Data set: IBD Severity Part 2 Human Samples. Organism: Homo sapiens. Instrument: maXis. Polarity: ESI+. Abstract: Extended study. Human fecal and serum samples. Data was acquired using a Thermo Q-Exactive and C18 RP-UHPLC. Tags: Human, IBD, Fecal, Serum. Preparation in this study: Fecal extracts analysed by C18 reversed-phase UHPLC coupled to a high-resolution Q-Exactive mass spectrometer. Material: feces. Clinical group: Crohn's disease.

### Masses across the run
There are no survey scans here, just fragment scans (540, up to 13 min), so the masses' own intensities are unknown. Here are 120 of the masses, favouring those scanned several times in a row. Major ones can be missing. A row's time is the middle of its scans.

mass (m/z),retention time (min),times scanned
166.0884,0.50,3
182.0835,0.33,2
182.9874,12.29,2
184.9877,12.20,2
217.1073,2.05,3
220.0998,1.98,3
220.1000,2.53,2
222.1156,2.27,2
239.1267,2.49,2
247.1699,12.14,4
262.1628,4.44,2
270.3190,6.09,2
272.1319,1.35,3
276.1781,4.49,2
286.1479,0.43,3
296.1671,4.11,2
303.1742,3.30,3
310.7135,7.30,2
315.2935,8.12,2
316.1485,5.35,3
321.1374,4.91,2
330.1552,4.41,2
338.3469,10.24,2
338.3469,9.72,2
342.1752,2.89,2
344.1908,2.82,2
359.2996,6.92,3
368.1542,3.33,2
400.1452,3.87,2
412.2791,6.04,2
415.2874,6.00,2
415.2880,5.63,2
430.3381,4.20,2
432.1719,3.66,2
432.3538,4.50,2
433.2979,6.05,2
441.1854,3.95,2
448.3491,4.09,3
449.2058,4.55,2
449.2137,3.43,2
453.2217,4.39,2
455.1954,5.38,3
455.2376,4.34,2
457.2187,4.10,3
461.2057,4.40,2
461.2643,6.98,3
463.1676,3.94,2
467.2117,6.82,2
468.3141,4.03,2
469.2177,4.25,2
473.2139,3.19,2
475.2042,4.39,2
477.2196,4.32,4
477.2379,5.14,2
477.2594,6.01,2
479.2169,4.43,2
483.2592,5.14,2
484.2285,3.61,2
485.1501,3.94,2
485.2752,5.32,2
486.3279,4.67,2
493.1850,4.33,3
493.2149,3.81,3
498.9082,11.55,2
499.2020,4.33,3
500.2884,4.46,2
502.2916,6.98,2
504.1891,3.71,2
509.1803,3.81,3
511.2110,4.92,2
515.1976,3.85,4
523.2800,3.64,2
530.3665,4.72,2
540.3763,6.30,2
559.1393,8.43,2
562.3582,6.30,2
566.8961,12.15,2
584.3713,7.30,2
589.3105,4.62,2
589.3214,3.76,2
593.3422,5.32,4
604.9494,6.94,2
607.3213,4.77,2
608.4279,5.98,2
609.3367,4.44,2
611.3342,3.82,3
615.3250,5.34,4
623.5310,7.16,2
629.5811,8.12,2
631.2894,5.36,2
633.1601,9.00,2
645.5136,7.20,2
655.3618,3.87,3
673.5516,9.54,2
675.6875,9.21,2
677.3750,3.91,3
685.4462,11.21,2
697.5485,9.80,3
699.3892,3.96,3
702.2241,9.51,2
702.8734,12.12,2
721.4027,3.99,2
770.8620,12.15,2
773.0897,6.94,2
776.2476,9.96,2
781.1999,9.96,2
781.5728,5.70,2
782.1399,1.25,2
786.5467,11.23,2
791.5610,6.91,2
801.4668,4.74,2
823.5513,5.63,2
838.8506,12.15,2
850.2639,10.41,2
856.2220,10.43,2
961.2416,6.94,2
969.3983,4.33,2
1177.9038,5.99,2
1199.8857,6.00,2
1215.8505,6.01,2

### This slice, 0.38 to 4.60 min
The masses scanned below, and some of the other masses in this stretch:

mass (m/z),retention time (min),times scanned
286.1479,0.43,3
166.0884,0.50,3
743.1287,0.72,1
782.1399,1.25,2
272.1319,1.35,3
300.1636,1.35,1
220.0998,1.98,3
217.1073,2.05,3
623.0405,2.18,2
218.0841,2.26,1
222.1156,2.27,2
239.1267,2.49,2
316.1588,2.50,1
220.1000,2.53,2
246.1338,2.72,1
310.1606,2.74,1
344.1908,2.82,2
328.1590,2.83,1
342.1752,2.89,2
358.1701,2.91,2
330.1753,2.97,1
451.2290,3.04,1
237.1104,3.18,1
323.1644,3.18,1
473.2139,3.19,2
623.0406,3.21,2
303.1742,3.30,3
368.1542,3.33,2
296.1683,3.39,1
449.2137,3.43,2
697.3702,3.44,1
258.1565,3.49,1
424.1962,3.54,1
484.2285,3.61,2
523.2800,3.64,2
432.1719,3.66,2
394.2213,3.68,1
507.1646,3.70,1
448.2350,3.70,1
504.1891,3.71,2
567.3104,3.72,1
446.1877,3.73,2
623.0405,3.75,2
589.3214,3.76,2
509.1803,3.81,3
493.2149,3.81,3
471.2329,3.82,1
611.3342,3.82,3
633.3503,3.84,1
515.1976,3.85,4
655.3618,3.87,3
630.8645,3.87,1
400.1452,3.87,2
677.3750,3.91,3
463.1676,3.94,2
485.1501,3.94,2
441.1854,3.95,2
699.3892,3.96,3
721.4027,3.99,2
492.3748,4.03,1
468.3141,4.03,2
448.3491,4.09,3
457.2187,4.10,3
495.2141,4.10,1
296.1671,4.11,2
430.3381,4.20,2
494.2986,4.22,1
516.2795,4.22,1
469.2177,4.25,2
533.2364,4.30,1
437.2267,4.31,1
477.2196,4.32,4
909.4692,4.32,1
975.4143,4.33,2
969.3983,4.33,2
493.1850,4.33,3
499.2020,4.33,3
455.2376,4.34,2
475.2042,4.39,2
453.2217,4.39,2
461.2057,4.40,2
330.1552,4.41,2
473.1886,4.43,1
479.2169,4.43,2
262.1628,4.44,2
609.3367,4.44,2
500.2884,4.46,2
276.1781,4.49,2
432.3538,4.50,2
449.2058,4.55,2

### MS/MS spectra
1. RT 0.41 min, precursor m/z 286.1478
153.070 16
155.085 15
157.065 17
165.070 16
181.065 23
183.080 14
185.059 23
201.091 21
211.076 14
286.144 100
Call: Likely calcium adduct ion: CaC16H24NO+.

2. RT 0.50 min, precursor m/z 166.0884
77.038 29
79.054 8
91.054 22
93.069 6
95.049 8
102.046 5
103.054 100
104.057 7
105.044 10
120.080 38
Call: Tentatively Phenylalanine, NC(Cc1ccccc1)C(=O)O (C9H11NO2, [M+H]+).
Annotated peaks:
77.038 C6H5+ loss of C3H7NO2
79.054 C6H7+ loss of C3H5NO2
91.054 C7H7+ loss of C2H5NO2
93.069 C7H9+ loss of C2H3NO2
95.049 C6H7O+ loss of C3H5NO
103.054 C8H7+ loss of CH5NO2
120.080 C8H10N+ loss of CH2O2
Structure candidates for C9H11NO2 [M+H]+, most likely first:
Phenylalanine, NC(Cc1ccccc1)C(=O)O, p=0.68
not listed, p=0.32

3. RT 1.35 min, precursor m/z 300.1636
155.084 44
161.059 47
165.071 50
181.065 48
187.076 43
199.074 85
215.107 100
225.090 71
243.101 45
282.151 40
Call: Tentatively Codeine, COc1ccc2c3c1OC1C(O)C=CC4C(C2)N(C)CCC341 or a related isomer (C18H21NO3, [M+H]+).
Annotated peaks:
155.084 C12H11+
161.059 C10H9O2+
165.071 C13H9+
181.065 C13H9O+
187.076 C12H11O2+
199.074 C13H11O2+
215.107 C14H15O2+ loss of C4H7NO
225.090 C15H13O2+ loss of C3H9NO
243.101 C15H15O3+ loss of C3H7N
Structure candidates for C18H21NO3 [M+H]+, most likely first:
Codeine, COc1ccc2c3c1OC1C(O)C=CC4C(C2)N(C)CCC341, p=0.28
Pseudocodeine, COc1ccc2c3c1OC1C=CC(O)C4C(C2)N(C)CCC314, p=0.11
not listed, p=0.61

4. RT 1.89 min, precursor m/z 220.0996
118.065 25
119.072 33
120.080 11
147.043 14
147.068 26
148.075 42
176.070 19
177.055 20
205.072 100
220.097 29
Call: [M]+ of C12H14NO3, probably C[O+]=C1C2=CN(C)CCC2=CC2=C1OCO2. Class: Dihydroisoquinolines.
Annotated peaks:
118.065 C8H8N+
120.080 C8H10N+
147.043 C9H7O2+ loss of C3H7NO
148.075 C9H10NO+ loss of C3H4O2
176.070 C10H10NO2+ loss of C2H4O
177.055 C10H9O3+ loss of C2H5N
220.097 C12H14NO3+ (precursor)
Structure candidates for C12H14NO3 [M]+, most likely first:
C[O+]=C1C2=CN(C)CCC2=CC2=C1OCO2, p=0.79
not listed, p=0.21

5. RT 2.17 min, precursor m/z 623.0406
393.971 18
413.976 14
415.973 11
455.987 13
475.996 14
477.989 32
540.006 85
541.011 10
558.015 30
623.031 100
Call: Likely inorganic or metal-containing ion. A better scan would help confirm this.

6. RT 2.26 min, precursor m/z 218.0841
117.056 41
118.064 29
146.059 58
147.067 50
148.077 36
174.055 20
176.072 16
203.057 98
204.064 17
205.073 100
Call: Ion C12H12NO3+, likely [M+H]+ of C12H11NO3; structure open.
Annotated peaks:
118.064 C8H8N+
146.059 C9H8NO+ loss of C3H4O2
148.077 C9H10NO+ loss of C3H2O2
174.055 C10H8NO2+ loss of C2H4O
204.064 C11H10NO3+ loss of CH2

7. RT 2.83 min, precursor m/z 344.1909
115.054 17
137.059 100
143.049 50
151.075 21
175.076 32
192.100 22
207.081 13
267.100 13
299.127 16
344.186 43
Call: Ion C20H26NO4+, likely [M]+ of C20H26NO4; structure open. Class: Isoquinolines and derivatives.
Annotated peaks:
115.054 C9H7+
137.059 C8H9O2+
143.049 C10H7O+
151.075 C9H11O2+
175.076 C11H11O2+
192.100 C11H14NO2+
267.100 C17H15O3+
299.127 C18H19O4+ loss of C2H7N
344.186 C20H26NO4+ (precursor)
Structure candidates for C20H26NO4 [M]+, most likely first:
COc1cc(CC2c3cc(O)c(OC)cc3CC[N+]2(C)C)ccc1O, p=0.06
Tembetarine, COc1ccc(CC2c3cc(O)c(OC)cc3CC[N+]2(C)C)cc1O, p=0.05
COc1ccc(CC2c3cc(OC)c(O)cc3CC[N+]2(C)C)cc1O, p=0.04
not listed, p=0.85

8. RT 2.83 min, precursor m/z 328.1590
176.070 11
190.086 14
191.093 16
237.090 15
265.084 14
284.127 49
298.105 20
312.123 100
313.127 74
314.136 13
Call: Ion C19H22NO4+, likely [M+H]+ of C19H21NO4; structure open.
Annotated peaks:
176.070 C10H10NO2+
190.086 C11H12NO2+
237.090 C16H13O2+ loss of C3H9NO2
265.084 C17H13O3+
284.127 C17H18NO3+ loss of C2H4O
298.105 C17H16NO4+ loss of C2H6
312.123 C18H18NO4+ loss of CH4
314.136 C18H20NO4+ loss of CH2
Structure candidates for C19H21NO4 [M+H]+, most likely first:
COc1ccc(C2=NCCc3cc(OC)c(OC)cc32)cc1OC, p=0.17
not listed, p=0.83

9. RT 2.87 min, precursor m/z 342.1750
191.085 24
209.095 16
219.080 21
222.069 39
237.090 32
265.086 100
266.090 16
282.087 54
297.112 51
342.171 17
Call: Ion formula C20H24NO4+; adduct and structure open. Class: Aporphines.
Annotated peaks:
191.085 C15H11+
209.095 C15H13O+
237.090 C16H13O2+
265.086 C17H13O3+
297.112 C18H17O4+ loss of C2H7N
342.171 C20H24NO4+ (precursor)

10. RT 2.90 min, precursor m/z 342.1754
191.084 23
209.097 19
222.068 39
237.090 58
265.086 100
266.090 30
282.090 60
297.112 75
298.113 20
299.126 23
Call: Ion formula probably C20H24NO4+.
Annotated peaks:
191.084 C15H11+
209.097 C15H13O+
237.090 C16H13O2+
265.086 C17H13O3+
297.112 C18H17O4+ loss of C2H7N
299.126 C18H19O4+ loss of C2H5N

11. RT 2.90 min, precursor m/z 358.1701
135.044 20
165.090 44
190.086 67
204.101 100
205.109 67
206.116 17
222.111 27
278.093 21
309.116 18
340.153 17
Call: Likely calcium adduct ion: CaC17H29NO3Na+.

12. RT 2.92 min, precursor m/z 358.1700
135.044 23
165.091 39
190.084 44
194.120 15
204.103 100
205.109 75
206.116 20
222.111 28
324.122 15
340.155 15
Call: Likely calcium adduct ion: CaC17H29NO3Na+.

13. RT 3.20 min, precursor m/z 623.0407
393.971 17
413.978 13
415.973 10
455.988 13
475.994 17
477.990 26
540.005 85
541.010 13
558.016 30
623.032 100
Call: Likely inorganic or metal-containing ion. A better scan would help confirm this.

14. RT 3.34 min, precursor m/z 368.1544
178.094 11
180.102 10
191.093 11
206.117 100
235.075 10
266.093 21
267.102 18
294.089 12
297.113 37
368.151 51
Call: Ion formula probably C21H23ClN3O+. This ion alone may not settle the call.

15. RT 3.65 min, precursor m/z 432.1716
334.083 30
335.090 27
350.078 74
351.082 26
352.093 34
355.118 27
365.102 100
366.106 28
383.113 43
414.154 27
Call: Likely metal adduct ion.

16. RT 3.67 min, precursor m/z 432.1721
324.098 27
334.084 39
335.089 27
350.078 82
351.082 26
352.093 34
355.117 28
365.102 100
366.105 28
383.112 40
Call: Likely metal adduct ion.

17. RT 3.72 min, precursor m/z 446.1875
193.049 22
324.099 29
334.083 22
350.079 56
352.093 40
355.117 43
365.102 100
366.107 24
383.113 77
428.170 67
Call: Tentatively Narceine, COc1ccc(C(=O)Cc2c(CCN(C)C)cc3c(c2OC)OCO3)c(C(=O)O)c1OC (C23H27NO8, [M+H]+).
Annotated peaks:
193.049 C10H9O4+
355.117 C20H19O6+ loss of C3H9NO2
365.102 C21H17O6+
383.113 C21H19O7+
428.170 C23H26NO7+ loss of H2O
Structure candidates for C23H27NO8 [M+H]+, most likely first:
Narceine, COc1ccc(C(=O)Cc2c(CCN(C)C)cc3c(c2OC)OCO3)c(C(=O)O)c1OC, p=0.68
not listed, p=0.32

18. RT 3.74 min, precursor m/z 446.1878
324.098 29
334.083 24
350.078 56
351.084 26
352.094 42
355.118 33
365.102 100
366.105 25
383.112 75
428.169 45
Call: Tentatively Narceine, COc1ccc(C(=O)Cc2c(CCN(C)C)cc3c(c2OC)OCO3)c(C(=O)O)c1OC (C23H27NO8, [M+H]+). A better scan would help confirm this.
Annotated peaks:
355.118 C20H19O6+ loss of C3H9NO2
365.102 C21H17O6+
383.112 C21H19O7+
428.169 C23H26NO7+ loss of H2O
Structure candidates for C23H27NO8 [M+H]+, most likely first:
Narceine, COc1ccc(C(=O)Cc2c(CCN(C)C)cc3c(c2OC)OCO3)c(C(=O)O)c1OC, p=0.63
not listed, p=0.37

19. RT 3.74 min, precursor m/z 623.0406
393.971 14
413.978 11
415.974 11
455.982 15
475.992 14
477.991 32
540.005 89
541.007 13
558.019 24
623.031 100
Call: Likely inorganic or metal-containing ion. A better scan would help confirm this.

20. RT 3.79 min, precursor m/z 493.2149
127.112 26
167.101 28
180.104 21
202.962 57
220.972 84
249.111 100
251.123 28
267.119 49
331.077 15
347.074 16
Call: Ion formula probably C20H38NaO10S+.
Annotated peaks:
127.112 C8H15O+
251.123 C12H20NaO4+
331.077 C12H20NaO7S+
347.074 C12H20NaO8S+

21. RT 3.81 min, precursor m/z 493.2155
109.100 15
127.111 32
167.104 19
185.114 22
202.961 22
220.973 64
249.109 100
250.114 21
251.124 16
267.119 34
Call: Ion formula probably C20H38NaO10S+.
Annotated peaks:
127.111 C8H15O+
185.114 C8H18NaO3+
202.961 C4H4NaO6S+

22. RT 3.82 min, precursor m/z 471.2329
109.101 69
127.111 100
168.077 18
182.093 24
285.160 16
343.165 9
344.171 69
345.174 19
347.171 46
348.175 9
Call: Ion formula probably C20H39O10S+. This ion alone may not settle the call.
Annotated peaks:
109.101 C8H13+
127.111 C8H15O+
347.171 C16H27O8+

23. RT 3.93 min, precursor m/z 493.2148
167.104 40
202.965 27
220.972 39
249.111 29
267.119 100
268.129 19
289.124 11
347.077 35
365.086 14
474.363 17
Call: Ion formula probably C20H38NaO10S+. A better scan would help confirm this.
Annotated peaks:
167.104 C8H16NaO2+
347.077 C12H20NaO8S+
365.086 C12H22NaO9S+

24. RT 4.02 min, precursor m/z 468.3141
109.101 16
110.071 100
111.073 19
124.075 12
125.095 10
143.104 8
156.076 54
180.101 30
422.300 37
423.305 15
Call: Ion C24H42N3O6+, likely [M+H]+ of C24H41N3O6; structure open. A better scan would help confirm this.
Annotated peaks:
109.101 C8H13+
110.071 C5H8N3+
124.075 C7H10NO+
125.095 C8H13O+
156.076 C6H10N3O2+
180.101 C10H14NO2+
422.300 C23H40N3O4+ loss of CH2O2

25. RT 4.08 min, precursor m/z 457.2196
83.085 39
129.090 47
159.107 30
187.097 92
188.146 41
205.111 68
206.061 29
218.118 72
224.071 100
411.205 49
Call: Ion formula probably C28H29N2O4+.
Annotated peaks:
83.085 C6H11+
129.090 C7H13O2+
187.097 C9H15O4+
206.061 C14H8NO+
218.118 C13H16NO2+
224.071 C14H10NO2+
411.205 C27H27N2O2+ loss of CH2O2

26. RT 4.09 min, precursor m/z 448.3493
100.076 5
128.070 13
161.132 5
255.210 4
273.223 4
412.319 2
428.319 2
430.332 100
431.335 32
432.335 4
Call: Ion formula C27H46NO4+; adduct and structure open. Class: Steroids and steroid derivatives. A better scan would help confirm this.
Annotated peaks:
100.076 C5H10NO+
128.070 C6H10NO2+
161.132 C12H17+
273.223 C19H29O+
430.332 C27H44NO3+ loss of H2O

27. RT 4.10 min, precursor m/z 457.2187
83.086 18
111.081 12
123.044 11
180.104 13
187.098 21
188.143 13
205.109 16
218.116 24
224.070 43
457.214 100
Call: Ion formula probably C28H29N2O4+.
Annotated peaks:
83.086 C6H11+
111.081 C7H11O+
123.044 C7H7O2+
188.143 C13H18N+
218.116 C13H16NO2+
224.070 C14H10NO2+
457.214 C28H29N2O4+ (precursor)

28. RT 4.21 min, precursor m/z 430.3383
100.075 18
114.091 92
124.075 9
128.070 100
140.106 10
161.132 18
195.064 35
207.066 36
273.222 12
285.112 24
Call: Ion formula probably C27H44NO3+. A better scan would help confirm this.
Annotated peaks:
100.075 C5H10NO+
114.091 C6H12NO+
124.075 C7H10NO+
128.070 C6H10NO2+
140.106 C8H14NO+
161.132 C12H17+
273.222 C19H29O+

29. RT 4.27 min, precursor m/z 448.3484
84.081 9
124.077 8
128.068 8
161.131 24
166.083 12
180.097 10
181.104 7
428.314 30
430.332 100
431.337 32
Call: Ion formula probably C27H46NO4+. A better scan would help confirm this.
Annotated peaks:
84.081 C5H10N+
128.068 C6H10NO2+
161.131 C12H17+
166.083 C9H12NO2+
430.332 C27H44NO3+ loss of H2O

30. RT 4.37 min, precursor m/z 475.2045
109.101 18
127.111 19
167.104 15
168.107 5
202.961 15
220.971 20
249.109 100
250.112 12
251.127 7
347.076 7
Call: Ion formula probably C20H36NaO9S+.
Annotated peaks:
109.101 C8H13+
127.111 C8H15O+
202.961 C4H4NaO6S+
347.076 C12H20NaO8S+

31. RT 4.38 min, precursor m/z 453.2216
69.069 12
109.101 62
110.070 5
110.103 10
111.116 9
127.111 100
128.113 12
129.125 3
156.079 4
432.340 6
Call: Ion formula probably C20H37O9S+. This ion alone may not settle the call.
Annotated peaks:
69.069 C5H9+
109.101 C8H13+
111.116 C8H15+
127.111 C8H15O+

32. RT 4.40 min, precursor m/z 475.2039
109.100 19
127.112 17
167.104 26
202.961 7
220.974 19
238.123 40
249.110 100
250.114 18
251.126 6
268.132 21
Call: Ion formula probably C20H36NaO9S+. A better scan would help confirm this.
Annotated peaks:
127.112 C8H15O+
202.961 C4H4NaO6S+

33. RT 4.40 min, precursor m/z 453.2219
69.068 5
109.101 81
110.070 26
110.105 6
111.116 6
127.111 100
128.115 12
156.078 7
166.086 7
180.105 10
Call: Ion formula probably C20H37O9S+. This ion alone may not settle the call.
Annotated peaks:
69.068 C5H9+
109.101 C8H13+
111.116 C8H15+
127.111 C8H15O+

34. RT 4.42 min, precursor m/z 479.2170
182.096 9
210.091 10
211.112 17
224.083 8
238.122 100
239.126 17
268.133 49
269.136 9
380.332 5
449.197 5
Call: Ion C28H32ClN2O3+, likely [M+H]+ of C28H31ClN2O3; structure open. A better scan would help confirm this.
Annotated peaks:
182.096 C13H12N+
210.091 C14H12NO+
211.112 C15H15O+
224.083 C12H15ClNO+
238.122 C16H16NO+
268.133 C17H18NO2+
449.197 C27H30ClN2O2+ loss of CH2O

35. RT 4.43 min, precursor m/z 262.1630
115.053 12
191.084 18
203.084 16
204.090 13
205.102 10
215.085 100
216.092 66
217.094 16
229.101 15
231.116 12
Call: Ion formula C19H20N+; adduct and structure open. Class: Dibenzocycloheptenes.
Annotated peaks:
115.053 C9H7+
191.084 C15H11+ loss of C4H9N
203.084 C16H11+ loss of C3H9N
205.102 C16H13+ loss of C3H7N
231.116 C18H15+ loss of CH5N

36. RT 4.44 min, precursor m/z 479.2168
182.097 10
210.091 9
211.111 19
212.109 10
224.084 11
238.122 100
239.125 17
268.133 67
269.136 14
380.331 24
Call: Ion formula probably C28H32ClN2O3+. A better scan would help confirm this.
Annotated peaks:
182.097 C13H12N+
210.091 C14H12NO+
211.111 C15H15O+
224.084 C12H15ClNO+
238.122 C16H16NO+
268.133 C17H18NO2+

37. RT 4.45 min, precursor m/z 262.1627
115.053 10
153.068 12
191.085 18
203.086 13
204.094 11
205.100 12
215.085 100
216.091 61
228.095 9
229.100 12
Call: Ion formula C19H20N+; adduct and structure open. Class: Dibenzocycloheptenes.
Annotated peaks:
115.053 C9H7+
153.068 C12H9+
191.085 C15H11+ loss of C4H9N
203.086 C16H11+ loss of C3H9N
205.100 C16H13+ loss of C3H7N

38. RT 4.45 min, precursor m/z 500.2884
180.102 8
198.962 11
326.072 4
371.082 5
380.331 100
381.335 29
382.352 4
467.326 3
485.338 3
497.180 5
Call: Ion formula probably C27H43NNaO4S+.
Annotated peaks:
380.331 C25H43NNa+
Structure candidates for C27H43NO4S [M+Na]+, most likely first:
CC1CCC2C(C)C3C(CC4C5CC=C6CC(OS(=O)(=O)O)CCC6(C)C5CCC43C)N2C1 (in silico), p=0.12
not listed, p=0.88

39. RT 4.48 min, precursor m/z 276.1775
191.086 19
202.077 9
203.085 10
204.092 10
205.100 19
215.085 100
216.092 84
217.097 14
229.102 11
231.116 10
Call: Ion formula probably C20H22N+.
Annotated peaks:
191.086 C15H11+ loss of C5H11N
203.085 C16H11+ loss of C4H11N
205.100 C16H13+ loss of C4H9N
231.116 C18H15+ loss of C2H7N

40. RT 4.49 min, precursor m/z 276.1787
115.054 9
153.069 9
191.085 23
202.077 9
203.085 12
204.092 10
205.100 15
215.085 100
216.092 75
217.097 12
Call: Ion formula probably C20H22N+.
Annotated peaks:
115.054 C9H7+
153.069 C12H9+
191.085 C15H11+ loss of C5H11N
203.085 C16H11+ loss of C4H11N
205.100 C16H13+ loss of C4H9N

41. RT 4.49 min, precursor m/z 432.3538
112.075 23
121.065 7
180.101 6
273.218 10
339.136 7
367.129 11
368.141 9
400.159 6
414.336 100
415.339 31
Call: Tentatively CC1CNC2C(C)C3C(CC4C5CCC6CC(O)CCC6(C)C5CCC43C)OC2(O)C1 or a related isomer (C27H45NO3, [M+H]+). Class: Steroids and steroid derivatives.
Annotated peaks:
112.075 C6H10NO+
121.065 C8H9O+
180.101 C10H14NO2+
273.218 C19H29O+
414.336 C27H44NO2+ loss of H2O
Structure candidates for C27H45NO3 [M+H]+, most likely first:
CC1CNC2C(C)C3C(CC4C5CCC6CC(O)CCC6(C)C5CCC43C)OC2(O)C1, p=0.35
CC1CNC2(CC1O)OC1CC3C4CCC5CC(O)CCC5(C)C4CCC3(C)C1C2C, p=0.06
Peimine, CC1CCC2N(C1)CC1C3CC4C(CC(O)C5CC(O)CCC54C)C3CCC1C2(C)O, p=0.03
not listed, p=0.56

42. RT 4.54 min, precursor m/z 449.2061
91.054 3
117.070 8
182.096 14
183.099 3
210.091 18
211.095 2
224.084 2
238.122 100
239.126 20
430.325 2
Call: [M+H]+ of C27H29ClN2O2, probably NC(=O)C(CCN1CCC(O)(c2ccc(Cl)cc2)CC1)(c1ccccc1)c1ccccc1. Class: Benzene and substituted derivatives.
Annotated peaks:
117.070 C9H9+
182.096 C13H12N+
210.091 C14H12NO+ (*C(C(N)=O)(c1ccccc1)c1ccccc1)
238.122 C16H16NO+ (*CCC(C(N)=O)(c1ccccc1)c1ccccc1)
Structure candidates for C27H29ClN2O2 [M+H]+, most likely first:
NC(=O)C(CCN1CCC(O)(c2ccc(Cl)cc2)CC1)(c1ccccc1)c1ccccc1, p=0.79
not listed, p=0.21

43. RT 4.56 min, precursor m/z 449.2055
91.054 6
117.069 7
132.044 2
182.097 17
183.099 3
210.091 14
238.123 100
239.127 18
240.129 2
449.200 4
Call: [M+H]+ of C27H29ClN2O2, probably NC(=O)C(CCN1CCC(O)(c2ccc(Cl)cc2)CC1)(c1ccccc1)c1ccccc1.
Annotated peaks:
91.054 C7H7+
117.069 C9H9+
182.097 C13H12N+
210.091 C14H12NO+ (*C(C(N)=O)(c1ccccc1)c1ccccc1)
238.123 C16H16NO+ (*CCC(C(N)=O)(c1ccccc1)c1ccccc1)
449.200 C27H30ClN2O2+ (precursor)
Structure candidates for C27H29ClN2O2 [M+H]+, most likely first:
NC(=O)C(CCN1CCC(O)(c2ccc(Cl)cc2)CC1)(c1ccccc1)c1ccccc1, p=0.79
not listed, p=0.21

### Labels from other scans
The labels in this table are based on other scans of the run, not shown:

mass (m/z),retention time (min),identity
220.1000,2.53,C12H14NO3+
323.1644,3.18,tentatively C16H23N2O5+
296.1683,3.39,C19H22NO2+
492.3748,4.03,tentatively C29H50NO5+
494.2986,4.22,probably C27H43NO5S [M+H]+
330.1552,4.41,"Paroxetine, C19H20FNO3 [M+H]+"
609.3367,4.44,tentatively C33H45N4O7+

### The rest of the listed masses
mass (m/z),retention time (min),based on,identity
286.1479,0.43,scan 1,probably a calcium adduct ion
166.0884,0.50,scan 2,"tentatively Phenylalanine, C9H11NO2 [M+H]+"
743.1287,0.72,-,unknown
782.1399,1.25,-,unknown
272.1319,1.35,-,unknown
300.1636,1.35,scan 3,"tentatively Codeine or an isomer, C18H21NO3 [M+H]+"
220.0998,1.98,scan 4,"likely C[O+]=C1C2=CN(C)CCC2=CC2=C1OCO2, C12H14NO3 [M]+"
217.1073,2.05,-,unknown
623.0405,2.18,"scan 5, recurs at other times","probably an inorganic or metal-containing ion (perhaps background, or a peak's tail)"
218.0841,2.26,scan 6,probably C12H11NO3 [M+H]+
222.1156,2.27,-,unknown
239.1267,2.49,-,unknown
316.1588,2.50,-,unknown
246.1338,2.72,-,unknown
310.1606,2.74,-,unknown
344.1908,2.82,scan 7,probably C20H26NO4 [M]+
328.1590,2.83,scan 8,probably C19H21NO4 [M+H]+
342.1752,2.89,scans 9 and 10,C20H24NO4+
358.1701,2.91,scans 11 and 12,probably a calcium adduct ion
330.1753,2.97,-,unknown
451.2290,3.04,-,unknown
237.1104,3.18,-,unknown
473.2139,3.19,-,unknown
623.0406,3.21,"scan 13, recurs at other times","probably an inorganic or metal-containing ion (perhaps background, or a peak's tail)"
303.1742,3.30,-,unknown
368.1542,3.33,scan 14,tentatively C21H23ClN3O+
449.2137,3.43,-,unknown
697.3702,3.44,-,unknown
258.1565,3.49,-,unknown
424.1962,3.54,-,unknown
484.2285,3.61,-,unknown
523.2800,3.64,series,"likely an ethoxylated polymer, in a series 44.026 Da apart in neutral mass"
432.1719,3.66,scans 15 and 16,probably a metal adduct ion
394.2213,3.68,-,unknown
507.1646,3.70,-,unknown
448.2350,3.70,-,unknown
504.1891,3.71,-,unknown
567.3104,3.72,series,"likely an ethoxylated polymer, in a series 44.026 Da apart in neutral mass"
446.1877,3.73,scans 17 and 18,"tentatively Narceine, C23H27NO8 [M+H]+"
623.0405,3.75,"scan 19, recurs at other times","probably an inorganic or metal-containing ion (perhaps background, or a peak's tail)"
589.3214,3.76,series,"likely an ethoxylated polymer, in a series 44.026 Da apart in neutral mass"
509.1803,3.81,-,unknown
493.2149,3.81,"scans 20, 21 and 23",tentatively C20H38NaO10S+
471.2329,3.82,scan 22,tentatively C20H39O10S+
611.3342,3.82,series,"likely an ethoxylated polymer, in a series 44.026 Da apart in neutral mass"
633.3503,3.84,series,"likely an ethoxylated polymer, in a series 44.026 Da apart in neutral mass"
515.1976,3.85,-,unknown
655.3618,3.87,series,"likely an ethoxylated polymer, in a series 44.026 Da apart in neutral mass"
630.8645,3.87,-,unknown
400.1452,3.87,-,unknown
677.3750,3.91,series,"likely an ethoxylated polymer, in a series 44.026 Da apart in neutral mass"
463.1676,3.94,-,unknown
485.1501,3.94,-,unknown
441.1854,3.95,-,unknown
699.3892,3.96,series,"likely an ethoxylated polymer, in a series 44.026 Da apart in neutral mass"
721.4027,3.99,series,"likely an ethoxylated polymer, in a series 44.026 Da apart in neutral mass"
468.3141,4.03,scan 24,probably C24H41N3O6 [M+H]+
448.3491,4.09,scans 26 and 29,probably C27H46NO4+
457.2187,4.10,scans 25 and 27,tentatively C28H29N2O4+
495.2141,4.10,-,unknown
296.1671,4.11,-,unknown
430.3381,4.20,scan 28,tentatively C27H44NO3+
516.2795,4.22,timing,probably [M+Na]+ of the molecule that gives 494.2986 (C27H43NO5S)
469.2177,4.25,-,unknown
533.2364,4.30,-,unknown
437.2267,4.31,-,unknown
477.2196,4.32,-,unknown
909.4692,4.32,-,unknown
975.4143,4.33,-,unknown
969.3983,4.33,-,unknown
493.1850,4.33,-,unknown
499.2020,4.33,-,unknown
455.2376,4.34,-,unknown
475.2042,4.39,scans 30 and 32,tentatively C20H36NaO9S+
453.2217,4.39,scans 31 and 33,tentatively C20H37O9S+
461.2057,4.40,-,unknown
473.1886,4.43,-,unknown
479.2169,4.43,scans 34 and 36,probably C28H31ClN2O3 [M+H]+
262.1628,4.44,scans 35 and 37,C19H20N+
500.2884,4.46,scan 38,tentatively C27H43NNaO4S+
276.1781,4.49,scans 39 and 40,tentatively C20H22N+
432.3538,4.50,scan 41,"tentatively CC1CNC2C(C)C3C(CC4C5CCC6CC(O)CCC6(C)C5CCC43C)OC2(O)C1 or an isomer, C27H45NO3 [M+H]+"
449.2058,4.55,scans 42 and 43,"likely NC(=O)C(CCN1CCC(O)(c2ccc(Cl)cc2)CC1)(c1ccccc1)c1ccccc1, C27H29ClN2O2 [M+H]+"

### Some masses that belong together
- At 4.22 min, 2 masses probably come from one molecule, C27H43NO5S: 494.2986 [M+H]+ and 516.2795 [M+Na]+.